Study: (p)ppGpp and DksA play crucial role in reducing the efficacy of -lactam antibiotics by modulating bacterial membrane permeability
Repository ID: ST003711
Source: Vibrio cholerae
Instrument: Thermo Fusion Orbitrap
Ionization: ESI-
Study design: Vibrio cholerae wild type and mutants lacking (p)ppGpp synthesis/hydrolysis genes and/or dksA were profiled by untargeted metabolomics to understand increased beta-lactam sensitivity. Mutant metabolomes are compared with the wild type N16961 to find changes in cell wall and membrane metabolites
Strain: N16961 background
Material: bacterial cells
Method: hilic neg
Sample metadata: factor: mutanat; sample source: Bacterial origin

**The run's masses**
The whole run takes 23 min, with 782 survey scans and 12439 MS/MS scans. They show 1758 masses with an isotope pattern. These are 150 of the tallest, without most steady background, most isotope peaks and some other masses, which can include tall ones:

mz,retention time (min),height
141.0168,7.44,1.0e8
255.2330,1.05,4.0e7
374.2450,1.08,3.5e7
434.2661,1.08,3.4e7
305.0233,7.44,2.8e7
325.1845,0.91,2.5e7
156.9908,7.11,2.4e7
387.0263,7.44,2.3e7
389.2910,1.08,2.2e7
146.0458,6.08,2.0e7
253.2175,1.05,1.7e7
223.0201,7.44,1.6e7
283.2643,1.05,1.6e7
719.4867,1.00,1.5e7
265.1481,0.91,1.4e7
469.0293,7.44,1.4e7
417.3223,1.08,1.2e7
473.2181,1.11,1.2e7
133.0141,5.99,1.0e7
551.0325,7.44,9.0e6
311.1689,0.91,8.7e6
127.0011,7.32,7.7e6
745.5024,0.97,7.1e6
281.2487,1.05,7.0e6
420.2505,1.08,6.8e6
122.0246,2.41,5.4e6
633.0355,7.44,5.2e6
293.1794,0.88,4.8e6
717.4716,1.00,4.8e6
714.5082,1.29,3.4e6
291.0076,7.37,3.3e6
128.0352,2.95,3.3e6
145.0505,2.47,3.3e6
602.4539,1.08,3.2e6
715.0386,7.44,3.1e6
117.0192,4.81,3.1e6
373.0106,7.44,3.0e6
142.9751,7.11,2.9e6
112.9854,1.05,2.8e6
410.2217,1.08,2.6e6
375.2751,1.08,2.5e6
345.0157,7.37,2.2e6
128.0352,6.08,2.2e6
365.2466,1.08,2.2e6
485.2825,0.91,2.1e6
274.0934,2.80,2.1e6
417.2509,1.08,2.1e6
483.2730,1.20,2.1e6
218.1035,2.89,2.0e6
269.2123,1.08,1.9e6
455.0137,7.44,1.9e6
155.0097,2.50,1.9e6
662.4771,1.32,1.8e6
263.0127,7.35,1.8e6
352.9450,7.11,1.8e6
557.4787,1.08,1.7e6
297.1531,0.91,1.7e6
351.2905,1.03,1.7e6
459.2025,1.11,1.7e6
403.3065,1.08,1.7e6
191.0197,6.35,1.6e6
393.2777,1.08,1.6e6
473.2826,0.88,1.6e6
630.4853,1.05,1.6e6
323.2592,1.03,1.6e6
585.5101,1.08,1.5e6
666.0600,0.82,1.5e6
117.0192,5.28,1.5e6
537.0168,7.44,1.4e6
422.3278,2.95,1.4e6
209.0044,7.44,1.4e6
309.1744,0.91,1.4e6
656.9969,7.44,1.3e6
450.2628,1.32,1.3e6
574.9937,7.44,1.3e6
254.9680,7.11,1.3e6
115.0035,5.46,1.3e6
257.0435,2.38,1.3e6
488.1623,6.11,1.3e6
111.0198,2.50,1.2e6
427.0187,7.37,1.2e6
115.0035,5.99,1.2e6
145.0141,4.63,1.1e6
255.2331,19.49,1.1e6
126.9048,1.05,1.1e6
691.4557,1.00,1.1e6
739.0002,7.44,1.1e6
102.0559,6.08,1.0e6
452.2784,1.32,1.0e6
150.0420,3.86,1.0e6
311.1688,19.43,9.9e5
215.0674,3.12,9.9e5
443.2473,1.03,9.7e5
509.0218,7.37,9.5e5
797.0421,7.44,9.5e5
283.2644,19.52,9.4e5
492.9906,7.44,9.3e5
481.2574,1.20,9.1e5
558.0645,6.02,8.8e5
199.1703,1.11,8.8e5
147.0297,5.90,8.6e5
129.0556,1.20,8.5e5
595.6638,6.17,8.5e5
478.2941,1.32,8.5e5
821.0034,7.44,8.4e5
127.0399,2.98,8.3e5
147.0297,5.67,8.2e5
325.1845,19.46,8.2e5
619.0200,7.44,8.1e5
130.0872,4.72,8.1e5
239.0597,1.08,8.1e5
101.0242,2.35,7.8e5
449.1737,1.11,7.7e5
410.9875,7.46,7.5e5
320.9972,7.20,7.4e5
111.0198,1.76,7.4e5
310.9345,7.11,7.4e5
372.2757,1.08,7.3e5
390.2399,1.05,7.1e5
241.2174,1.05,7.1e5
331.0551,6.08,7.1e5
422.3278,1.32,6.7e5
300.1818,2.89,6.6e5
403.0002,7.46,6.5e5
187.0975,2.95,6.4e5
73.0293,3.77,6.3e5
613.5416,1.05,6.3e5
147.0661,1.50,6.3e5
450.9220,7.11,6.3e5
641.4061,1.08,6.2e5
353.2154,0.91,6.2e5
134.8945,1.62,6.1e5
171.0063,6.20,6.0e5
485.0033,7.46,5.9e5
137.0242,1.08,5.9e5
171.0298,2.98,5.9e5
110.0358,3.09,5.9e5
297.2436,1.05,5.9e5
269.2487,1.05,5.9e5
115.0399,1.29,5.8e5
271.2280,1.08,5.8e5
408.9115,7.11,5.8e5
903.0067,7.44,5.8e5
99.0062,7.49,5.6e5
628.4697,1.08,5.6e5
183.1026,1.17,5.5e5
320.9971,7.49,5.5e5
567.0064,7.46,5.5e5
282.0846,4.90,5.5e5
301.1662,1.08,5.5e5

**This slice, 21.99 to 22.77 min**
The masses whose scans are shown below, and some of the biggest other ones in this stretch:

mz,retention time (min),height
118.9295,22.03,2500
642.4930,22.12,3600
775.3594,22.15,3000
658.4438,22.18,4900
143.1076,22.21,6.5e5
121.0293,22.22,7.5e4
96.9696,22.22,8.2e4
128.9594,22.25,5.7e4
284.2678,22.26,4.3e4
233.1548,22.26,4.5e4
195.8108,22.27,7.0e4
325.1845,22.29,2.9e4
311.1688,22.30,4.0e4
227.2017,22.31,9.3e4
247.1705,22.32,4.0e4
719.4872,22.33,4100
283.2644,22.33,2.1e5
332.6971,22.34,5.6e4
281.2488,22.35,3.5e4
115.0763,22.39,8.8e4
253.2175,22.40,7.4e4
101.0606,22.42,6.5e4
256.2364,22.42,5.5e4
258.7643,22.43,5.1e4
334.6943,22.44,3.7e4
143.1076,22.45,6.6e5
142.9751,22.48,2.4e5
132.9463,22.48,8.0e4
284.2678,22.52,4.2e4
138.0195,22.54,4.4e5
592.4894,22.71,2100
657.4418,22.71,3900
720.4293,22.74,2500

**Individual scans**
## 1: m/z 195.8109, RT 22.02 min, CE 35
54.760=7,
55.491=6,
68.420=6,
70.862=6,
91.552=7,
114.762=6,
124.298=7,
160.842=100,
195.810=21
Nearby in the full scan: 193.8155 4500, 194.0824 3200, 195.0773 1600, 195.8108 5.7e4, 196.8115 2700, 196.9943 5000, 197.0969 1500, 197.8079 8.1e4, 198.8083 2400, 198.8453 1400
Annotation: Likely inorganic or metal-containing ion. A better scan would help confirm this. Confidence 0.78.

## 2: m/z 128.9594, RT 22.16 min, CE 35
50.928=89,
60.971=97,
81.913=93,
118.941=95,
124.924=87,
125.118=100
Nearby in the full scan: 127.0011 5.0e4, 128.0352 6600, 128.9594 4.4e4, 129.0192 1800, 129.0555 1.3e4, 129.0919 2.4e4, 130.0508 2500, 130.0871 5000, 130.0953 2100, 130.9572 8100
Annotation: Likely inorganic or metal-containing ion. Confidence 0.65.

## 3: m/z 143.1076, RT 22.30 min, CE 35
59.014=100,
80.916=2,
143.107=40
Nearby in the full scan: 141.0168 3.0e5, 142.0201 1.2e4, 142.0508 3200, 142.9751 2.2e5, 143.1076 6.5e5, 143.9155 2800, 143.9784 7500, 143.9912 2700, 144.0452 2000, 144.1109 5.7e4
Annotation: Likely formula C8H16O2 ([M-H]-, ion C8H15O2-). Confidence 0.78.
Peak formulas, by exact mass:
- 143.107: C8H15O2- (precursor)
- 59.014: C2H3O2- (loss of C6H12)
Structure candidates for C8H16O2 [M-H]-, most likely first:
- Hexyl acetate, CCCCCCOC(C)=O 25%
- not listed 75%

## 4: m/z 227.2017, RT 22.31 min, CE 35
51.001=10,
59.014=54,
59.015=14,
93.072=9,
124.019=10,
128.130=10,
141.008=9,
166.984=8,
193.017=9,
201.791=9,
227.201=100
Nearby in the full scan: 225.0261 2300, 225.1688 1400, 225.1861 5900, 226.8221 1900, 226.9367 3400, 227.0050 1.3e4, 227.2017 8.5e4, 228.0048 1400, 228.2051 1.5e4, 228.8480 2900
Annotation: Likely formula C14H28O2 ([M-H]-, ion C14H27O2-).

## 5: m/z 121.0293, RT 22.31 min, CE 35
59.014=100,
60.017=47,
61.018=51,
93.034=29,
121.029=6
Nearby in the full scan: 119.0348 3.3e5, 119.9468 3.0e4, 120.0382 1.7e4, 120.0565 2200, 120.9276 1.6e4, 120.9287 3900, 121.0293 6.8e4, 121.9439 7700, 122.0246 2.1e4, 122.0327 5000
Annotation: Likely formula C7H6O2 ([M-H]-, ion C7H5O2-).

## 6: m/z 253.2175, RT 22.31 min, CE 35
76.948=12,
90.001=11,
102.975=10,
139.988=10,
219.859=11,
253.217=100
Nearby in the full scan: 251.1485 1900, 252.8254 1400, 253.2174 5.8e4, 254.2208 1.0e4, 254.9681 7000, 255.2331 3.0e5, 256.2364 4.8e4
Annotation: Tentative composition C16H29O2-.

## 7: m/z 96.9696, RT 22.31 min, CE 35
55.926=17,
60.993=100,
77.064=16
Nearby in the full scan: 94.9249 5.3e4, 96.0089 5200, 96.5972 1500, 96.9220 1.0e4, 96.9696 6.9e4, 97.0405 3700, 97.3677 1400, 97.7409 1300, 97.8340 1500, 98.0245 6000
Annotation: Tentative composition CH2ClO3-. A better scan would help confirm this. Confidence 0.88.
Peak formulas, by exact mass:
- 60.993: CHO3- (loss of HCl)
Structure candidates, most likely first:
- Carbonic acid, O=C(O)O as [M+Cl]- 20%
- chloromethanetriol, OC(O)(O)Cl as [M-H]- 9%
- not listed 71%

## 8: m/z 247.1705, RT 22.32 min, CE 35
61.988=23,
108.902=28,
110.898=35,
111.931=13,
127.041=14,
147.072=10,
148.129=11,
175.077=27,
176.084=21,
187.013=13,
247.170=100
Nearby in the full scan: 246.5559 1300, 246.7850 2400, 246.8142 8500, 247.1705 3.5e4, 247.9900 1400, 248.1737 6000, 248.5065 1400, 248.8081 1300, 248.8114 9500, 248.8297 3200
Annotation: Tentative composition C16H23O2-.

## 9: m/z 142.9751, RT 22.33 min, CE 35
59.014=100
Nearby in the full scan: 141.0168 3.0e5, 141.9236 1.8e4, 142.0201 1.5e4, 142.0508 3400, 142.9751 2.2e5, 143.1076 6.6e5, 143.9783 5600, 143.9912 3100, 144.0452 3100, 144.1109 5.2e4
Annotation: Tentative composition C2H4ClO5-. Another ion of the same compound would help confirm this. Confidence 0.77. The spectrum may be mixed.

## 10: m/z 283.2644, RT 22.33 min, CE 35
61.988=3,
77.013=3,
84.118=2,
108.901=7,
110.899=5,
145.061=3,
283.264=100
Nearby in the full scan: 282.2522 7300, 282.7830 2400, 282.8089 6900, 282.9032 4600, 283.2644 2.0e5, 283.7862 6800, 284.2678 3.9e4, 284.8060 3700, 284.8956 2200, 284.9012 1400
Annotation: Tentative composition C18H35O2-.

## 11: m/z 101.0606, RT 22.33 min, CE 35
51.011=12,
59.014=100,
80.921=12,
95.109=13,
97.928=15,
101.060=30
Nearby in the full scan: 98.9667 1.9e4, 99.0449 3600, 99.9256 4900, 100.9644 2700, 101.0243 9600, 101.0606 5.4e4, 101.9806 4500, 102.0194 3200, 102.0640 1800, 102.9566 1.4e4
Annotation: Likely formula C5H10O2 ([M-H]-, ion C5H9O2-). A better scan would help confirm this. Confidence 0.78.
Peak formulas, by exact mass:
- 101.060: C5H9O2- (precursor)
- 59.014: C2H3O2- (loss of C3H6)

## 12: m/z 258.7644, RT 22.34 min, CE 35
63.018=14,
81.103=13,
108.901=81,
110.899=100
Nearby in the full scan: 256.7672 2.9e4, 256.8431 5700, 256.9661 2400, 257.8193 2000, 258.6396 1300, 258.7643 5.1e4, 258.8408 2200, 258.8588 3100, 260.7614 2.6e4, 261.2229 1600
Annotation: Likely inorganic or metal-containing ion. A better scan would help confirm this. Confidence 0.78.

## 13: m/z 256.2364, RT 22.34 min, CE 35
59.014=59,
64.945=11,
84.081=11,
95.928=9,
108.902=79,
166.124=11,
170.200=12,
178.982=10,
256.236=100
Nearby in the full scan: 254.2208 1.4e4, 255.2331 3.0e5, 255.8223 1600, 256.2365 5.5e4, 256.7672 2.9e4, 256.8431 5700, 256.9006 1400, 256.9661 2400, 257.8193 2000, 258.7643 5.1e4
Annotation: Composition C16H31O2-; not identified further. What was isolated is the M+1 isotope of that ion.

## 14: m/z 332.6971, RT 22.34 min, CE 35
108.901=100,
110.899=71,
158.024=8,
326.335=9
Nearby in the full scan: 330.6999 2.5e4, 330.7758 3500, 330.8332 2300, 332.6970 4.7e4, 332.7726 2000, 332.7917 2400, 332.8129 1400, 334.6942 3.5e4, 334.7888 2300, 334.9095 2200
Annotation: Likely inorganic or metal-containing ion. Confidence 0.65.

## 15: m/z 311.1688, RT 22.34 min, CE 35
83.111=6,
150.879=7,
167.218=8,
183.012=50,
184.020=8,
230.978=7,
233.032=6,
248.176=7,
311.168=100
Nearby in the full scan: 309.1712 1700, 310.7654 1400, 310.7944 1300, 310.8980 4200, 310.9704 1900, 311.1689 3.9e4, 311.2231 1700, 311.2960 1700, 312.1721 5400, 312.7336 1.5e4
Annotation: Tentative composition C17H27O3S-. Confidence 0.55.
Peak formulas, by exact mass:
- 311.168: C17H27O3S- (precursor)
- 184.020: C8H8O3S-•
- 183.012: C8H7O3S-
Structure candidates for C17H28O3S [M-H]-, most likely first:
- C11-LAS, CCCCCCC(CCCC)c1ccc(S(=O)(=O)O)cc1 23%
- 4-undecan-3-ylbenzenesulfonic acid, CCCCCCCCC(CC)c1ccc(S(=O)(=O)O)cc1 9%
- 4-undecylbenzenesulfonic acid, CCCCCCCCCCCc1ccc(S(=O)(=O)O)cc1 8%
- 4-undecan-2-ylbenzenesulfonic acid, CCCCCCCCCC(C)c1ccc(S(=O)(=O)O)cc1 3%
- not listed 57%

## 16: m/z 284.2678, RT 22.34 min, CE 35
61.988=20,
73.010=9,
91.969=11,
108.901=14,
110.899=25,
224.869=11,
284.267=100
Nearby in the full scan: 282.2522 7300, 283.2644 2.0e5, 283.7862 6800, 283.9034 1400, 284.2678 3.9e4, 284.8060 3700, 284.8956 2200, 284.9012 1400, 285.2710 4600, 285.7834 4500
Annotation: Tentative composition C18H35O2-. What was isolated is the M+1 isotope of that ion.

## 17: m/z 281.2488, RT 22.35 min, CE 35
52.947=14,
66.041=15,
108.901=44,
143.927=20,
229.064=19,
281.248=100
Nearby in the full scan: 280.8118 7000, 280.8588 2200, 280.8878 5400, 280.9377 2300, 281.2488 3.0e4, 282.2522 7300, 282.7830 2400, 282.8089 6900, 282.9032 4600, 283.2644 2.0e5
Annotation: Tentative composition C18H33O2-. Some main peaks are unassigned, so the spectrum may be mixed.

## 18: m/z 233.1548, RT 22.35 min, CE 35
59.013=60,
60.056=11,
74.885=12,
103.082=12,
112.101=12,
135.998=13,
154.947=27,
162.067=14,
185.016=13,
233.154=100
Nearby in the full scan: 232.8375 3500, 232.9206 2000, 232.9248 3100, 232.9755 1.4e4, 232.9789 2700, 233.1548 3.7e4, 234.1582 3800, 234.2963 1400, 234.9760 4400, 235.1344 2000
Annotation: Tentative composition C15H21O2-.

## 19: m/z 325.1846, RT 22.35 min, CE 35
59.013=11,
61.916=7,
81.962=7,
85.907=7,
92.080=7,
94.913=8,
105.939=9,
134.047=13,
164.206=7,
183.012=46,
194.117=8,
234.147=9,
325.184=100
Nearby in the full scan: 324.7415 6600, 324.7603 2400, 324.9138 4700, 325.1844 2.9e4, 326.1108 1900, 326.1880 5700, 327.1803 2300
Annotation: Tentative composition C18H29O3S-. A better scan would help confirm this.

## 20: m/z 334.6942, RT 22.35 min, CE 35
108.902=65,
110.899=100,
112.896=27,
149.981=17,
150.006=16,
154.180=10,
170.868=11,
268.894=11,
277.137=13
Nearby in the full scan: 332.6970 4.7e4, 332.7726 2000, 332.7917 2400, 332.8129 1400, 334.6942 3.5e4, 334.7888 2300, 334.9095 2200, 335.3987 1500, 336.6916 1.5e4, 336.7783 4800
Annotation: Likely inorganic or metal-containing ion. Confidence 0.80.

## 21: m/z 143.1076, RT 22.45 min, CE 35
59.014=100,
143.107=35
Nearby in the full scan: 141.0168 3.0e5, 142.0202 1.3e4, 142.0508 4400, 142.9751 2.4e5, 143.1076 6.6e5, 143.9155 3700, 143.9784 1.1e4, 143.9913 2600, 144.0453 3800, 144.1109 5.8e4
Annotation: Likely formula C8H16O2 ([M-H]-, ion C8H15O2-). Confidence 0.80.
Peak formulas, by exact mass:
- 143.107: C8H15O2- (precursor)
- 59.014: C2H3O2- (loss of C6H12)
Structure candidates for C8H16O2 [M-H]-, most likely first:
- Hexyl acetate, CCCCCCOC(C)=O 25%
- not listed 75%

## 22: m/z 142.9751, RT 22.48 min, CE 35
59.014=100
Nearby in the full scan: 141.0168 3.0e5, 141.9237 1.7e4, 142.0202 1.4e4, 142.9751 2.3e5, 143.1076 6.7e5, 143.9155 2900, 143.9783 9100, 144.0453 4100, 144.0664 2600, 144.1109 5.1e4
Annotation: Tentative composition C2H4ClO5-. Another ion of the same compound would help confirm this. Confidence 0.84. The spectrum may be mixed.

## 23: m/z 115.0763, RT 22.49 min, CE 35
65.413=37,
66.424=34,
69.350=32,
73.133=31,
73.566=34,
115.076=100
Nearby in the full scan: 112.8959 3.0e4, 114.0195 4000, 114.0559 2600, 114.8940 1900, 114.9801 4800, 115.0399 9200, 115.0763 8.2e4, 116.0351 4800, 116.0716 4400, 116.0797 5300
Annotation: Tentative composition C6H11O2-. A better scan would help confirm this. Some main peaks are unassigned, so the spectrum may be mixed.

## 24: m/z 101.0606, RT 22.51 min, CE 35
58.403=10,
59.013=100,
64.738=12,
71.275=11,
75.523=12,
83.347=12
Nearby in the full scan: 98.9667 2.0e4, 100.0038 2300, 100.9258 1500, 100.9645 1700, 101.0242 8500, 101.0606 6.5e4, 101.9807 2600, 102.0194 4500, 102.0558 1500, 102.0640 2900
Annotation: Likely formula C5H10O2 ([M-H]-, ion C5H9O2-). A better scan would help confirm this. Confidence 0.77.
Peak formulas, by exact mass:
- 59.013: C2H3O2- (loss of C3H6)

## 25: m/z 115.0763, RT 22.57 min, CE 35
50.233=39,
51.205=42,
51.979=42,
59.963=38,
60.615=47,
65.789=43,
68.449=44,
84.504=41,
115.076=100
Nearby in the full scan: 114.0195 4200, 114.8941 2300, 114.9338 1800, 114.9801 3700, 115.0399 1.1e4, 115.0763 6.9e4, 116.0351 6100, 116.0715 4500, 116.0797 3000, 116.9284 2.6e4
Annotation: Tentative composition C6H11O2-. A better scan would help confirm this. Some main peaks are unassigned, so the spectrum may be mixed.

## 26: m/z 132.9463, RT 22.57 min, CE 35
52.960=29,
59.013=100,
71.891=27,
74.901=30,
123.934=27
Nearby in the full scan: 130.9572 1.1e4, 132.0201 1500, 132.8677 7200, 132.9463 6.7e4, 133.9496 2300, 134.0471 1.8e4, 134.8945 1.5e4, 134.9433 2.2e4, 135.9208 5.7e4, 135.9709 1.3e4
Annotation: Likely inorganic or metal-containing ion. Confidence 0.65.

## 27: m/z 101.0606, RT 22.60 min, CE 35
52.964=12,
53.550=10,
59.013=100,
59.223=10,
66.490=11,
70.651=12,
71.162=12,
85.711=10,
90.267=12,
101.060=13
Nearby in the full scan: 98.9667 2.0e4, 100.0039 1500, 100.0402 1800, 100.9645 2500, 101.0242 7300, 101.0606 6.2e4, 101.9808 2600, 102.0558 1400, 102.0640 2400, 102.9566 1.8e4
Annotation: Tentative composition C5H9O2-. Confidence 0.85.
Peak formulas, by exact mass:
- 101.060: C5H9O2- (precursor)
- 59.013: C2H3O2- (loss of C3H6)

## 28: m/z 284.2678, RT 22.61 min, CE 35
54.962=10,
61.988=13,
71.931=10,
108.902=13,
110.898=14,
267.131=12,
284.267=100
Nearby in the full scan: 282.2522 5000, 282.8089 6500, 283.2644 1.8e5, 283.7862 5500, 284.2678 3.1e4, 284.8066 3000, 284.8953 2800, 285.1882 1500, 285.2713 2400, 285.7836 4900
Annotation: Tentative composition C18H35O2-. What was isolated is the M+1 isotope of that ion.

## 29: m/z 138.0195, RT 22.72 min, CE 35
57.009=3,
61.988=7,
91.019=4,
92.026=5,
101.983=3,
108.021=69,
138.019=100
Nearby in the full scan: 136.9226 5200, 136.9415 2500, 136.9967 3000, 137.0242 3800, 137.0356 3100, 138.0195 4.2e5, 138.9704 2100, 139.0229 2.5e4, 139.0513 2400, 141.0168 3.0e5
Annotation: Composition C6H4NO3-; not identified further.

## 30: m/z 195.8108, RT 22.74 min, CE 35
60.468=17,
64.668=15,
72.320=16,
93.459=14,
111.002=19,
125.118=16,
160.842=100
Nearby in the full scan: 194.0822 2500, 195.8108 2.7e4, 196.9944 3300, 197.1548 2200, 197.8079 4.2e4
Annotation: Likely inorganic or metal-containing ion. A better scan would help confirm this. Confidence 0.78.

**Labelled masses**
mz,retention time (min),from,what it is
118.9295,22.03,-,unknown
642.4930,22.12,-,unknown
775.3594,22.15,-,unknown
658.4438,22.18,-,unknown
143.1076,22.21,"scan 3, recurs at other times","probably C8H16O2 [M-H]- (perhaps background, or a peak's tail)"
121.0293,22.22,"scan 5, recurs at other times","probably C7H6O2 [M-H]- (perhaps background, or a peak's tail)"
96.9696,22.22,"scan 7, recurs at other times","tentatively CH2ClO3- (perhaps background, or a peak's tail)"
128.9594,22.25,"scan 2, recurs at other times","probably an inorganic or metal-containing ion (perhaps background, or a peak's tail)"
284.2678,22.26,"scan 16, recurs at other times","perhaps an isotope peak of C18H35O2- (perhaps background, or a peak's tail)"
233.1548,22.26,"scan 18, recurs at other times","tentatively C15H21O2- (perhaps background, or a peak's tail)"
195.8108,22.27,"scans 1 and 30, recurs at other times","probably an inorganic or metal-containing ion (perhaps background, or a peak's tail)"
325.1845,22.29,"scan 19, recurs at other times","tentatively C18H29O3S- (perhaps background, or a peak's tail)"
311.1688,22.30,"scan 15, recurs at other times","tentatively C17H27O3S- (perhaps background, or a peak's tail)"
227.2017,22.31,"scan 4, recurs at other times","probably C14H28O2 [M-H]- (perhaps background, or a peak's tail)"
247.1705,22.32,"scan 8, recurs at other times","tentatively C16H23O2- (perhaps background, or a peak's tail)"
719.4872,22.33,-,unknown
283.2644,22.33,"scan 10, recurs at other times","tentatively C18H35O2- (perhaps background, or a peak's tail)"
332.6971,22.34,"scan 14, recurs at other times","probably an inorganic or metal-containing ion (perhaps background, or a peak's tail)"
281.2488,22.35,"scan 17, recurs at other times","tentatively C18H33O2- (the spectrum may be mixed) (perhaps background, or a peak's tail)"
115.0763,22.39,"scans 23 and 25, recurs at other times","tentatively C6H11O2- (the spectrum may be mixed) (perhaps background, or a peak's tail)"
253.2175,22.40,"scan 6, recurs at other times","tentatively C16H29O2- (perhaps background, or a peak's tail)"
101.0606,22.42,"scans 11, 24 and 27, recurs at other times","probably C5H10O2 [M-H]- (perhaps background, or a peak's tail)"
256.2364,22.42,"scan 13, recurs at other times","perhaps an isotope peak of C16H31O2- (perhaps background, or a peak's tail)"
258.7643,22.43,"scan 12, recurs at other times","probably an inorganic or metal-containing ion (perhaps background, or a peak's tail)"
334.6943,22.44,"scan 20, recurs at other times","probably an inorganic or metal-containing ion (perhaps background, or a peak's tail)"
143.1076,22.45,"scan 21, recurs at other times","probably C8H16O2 [M-H]- (perhaps background, or a peak's tail)"
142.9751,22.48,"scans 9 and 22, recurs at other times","tentatively C2H4ClO5- (the spectrum may be mixed) (perhaps background, or a peak's tail)"
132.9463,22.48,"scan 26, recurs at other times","probably an inorganic or metal-containing ion (perhaps background, or a peak's tail)"
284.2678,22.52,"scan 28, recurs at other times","perhaps an isotope peak of C18H35O2- (perhaps background, or a peak's tail)"
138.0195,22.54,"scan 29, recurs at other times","probably C6H4NO3- (perhaps background, or a peak's tail)"
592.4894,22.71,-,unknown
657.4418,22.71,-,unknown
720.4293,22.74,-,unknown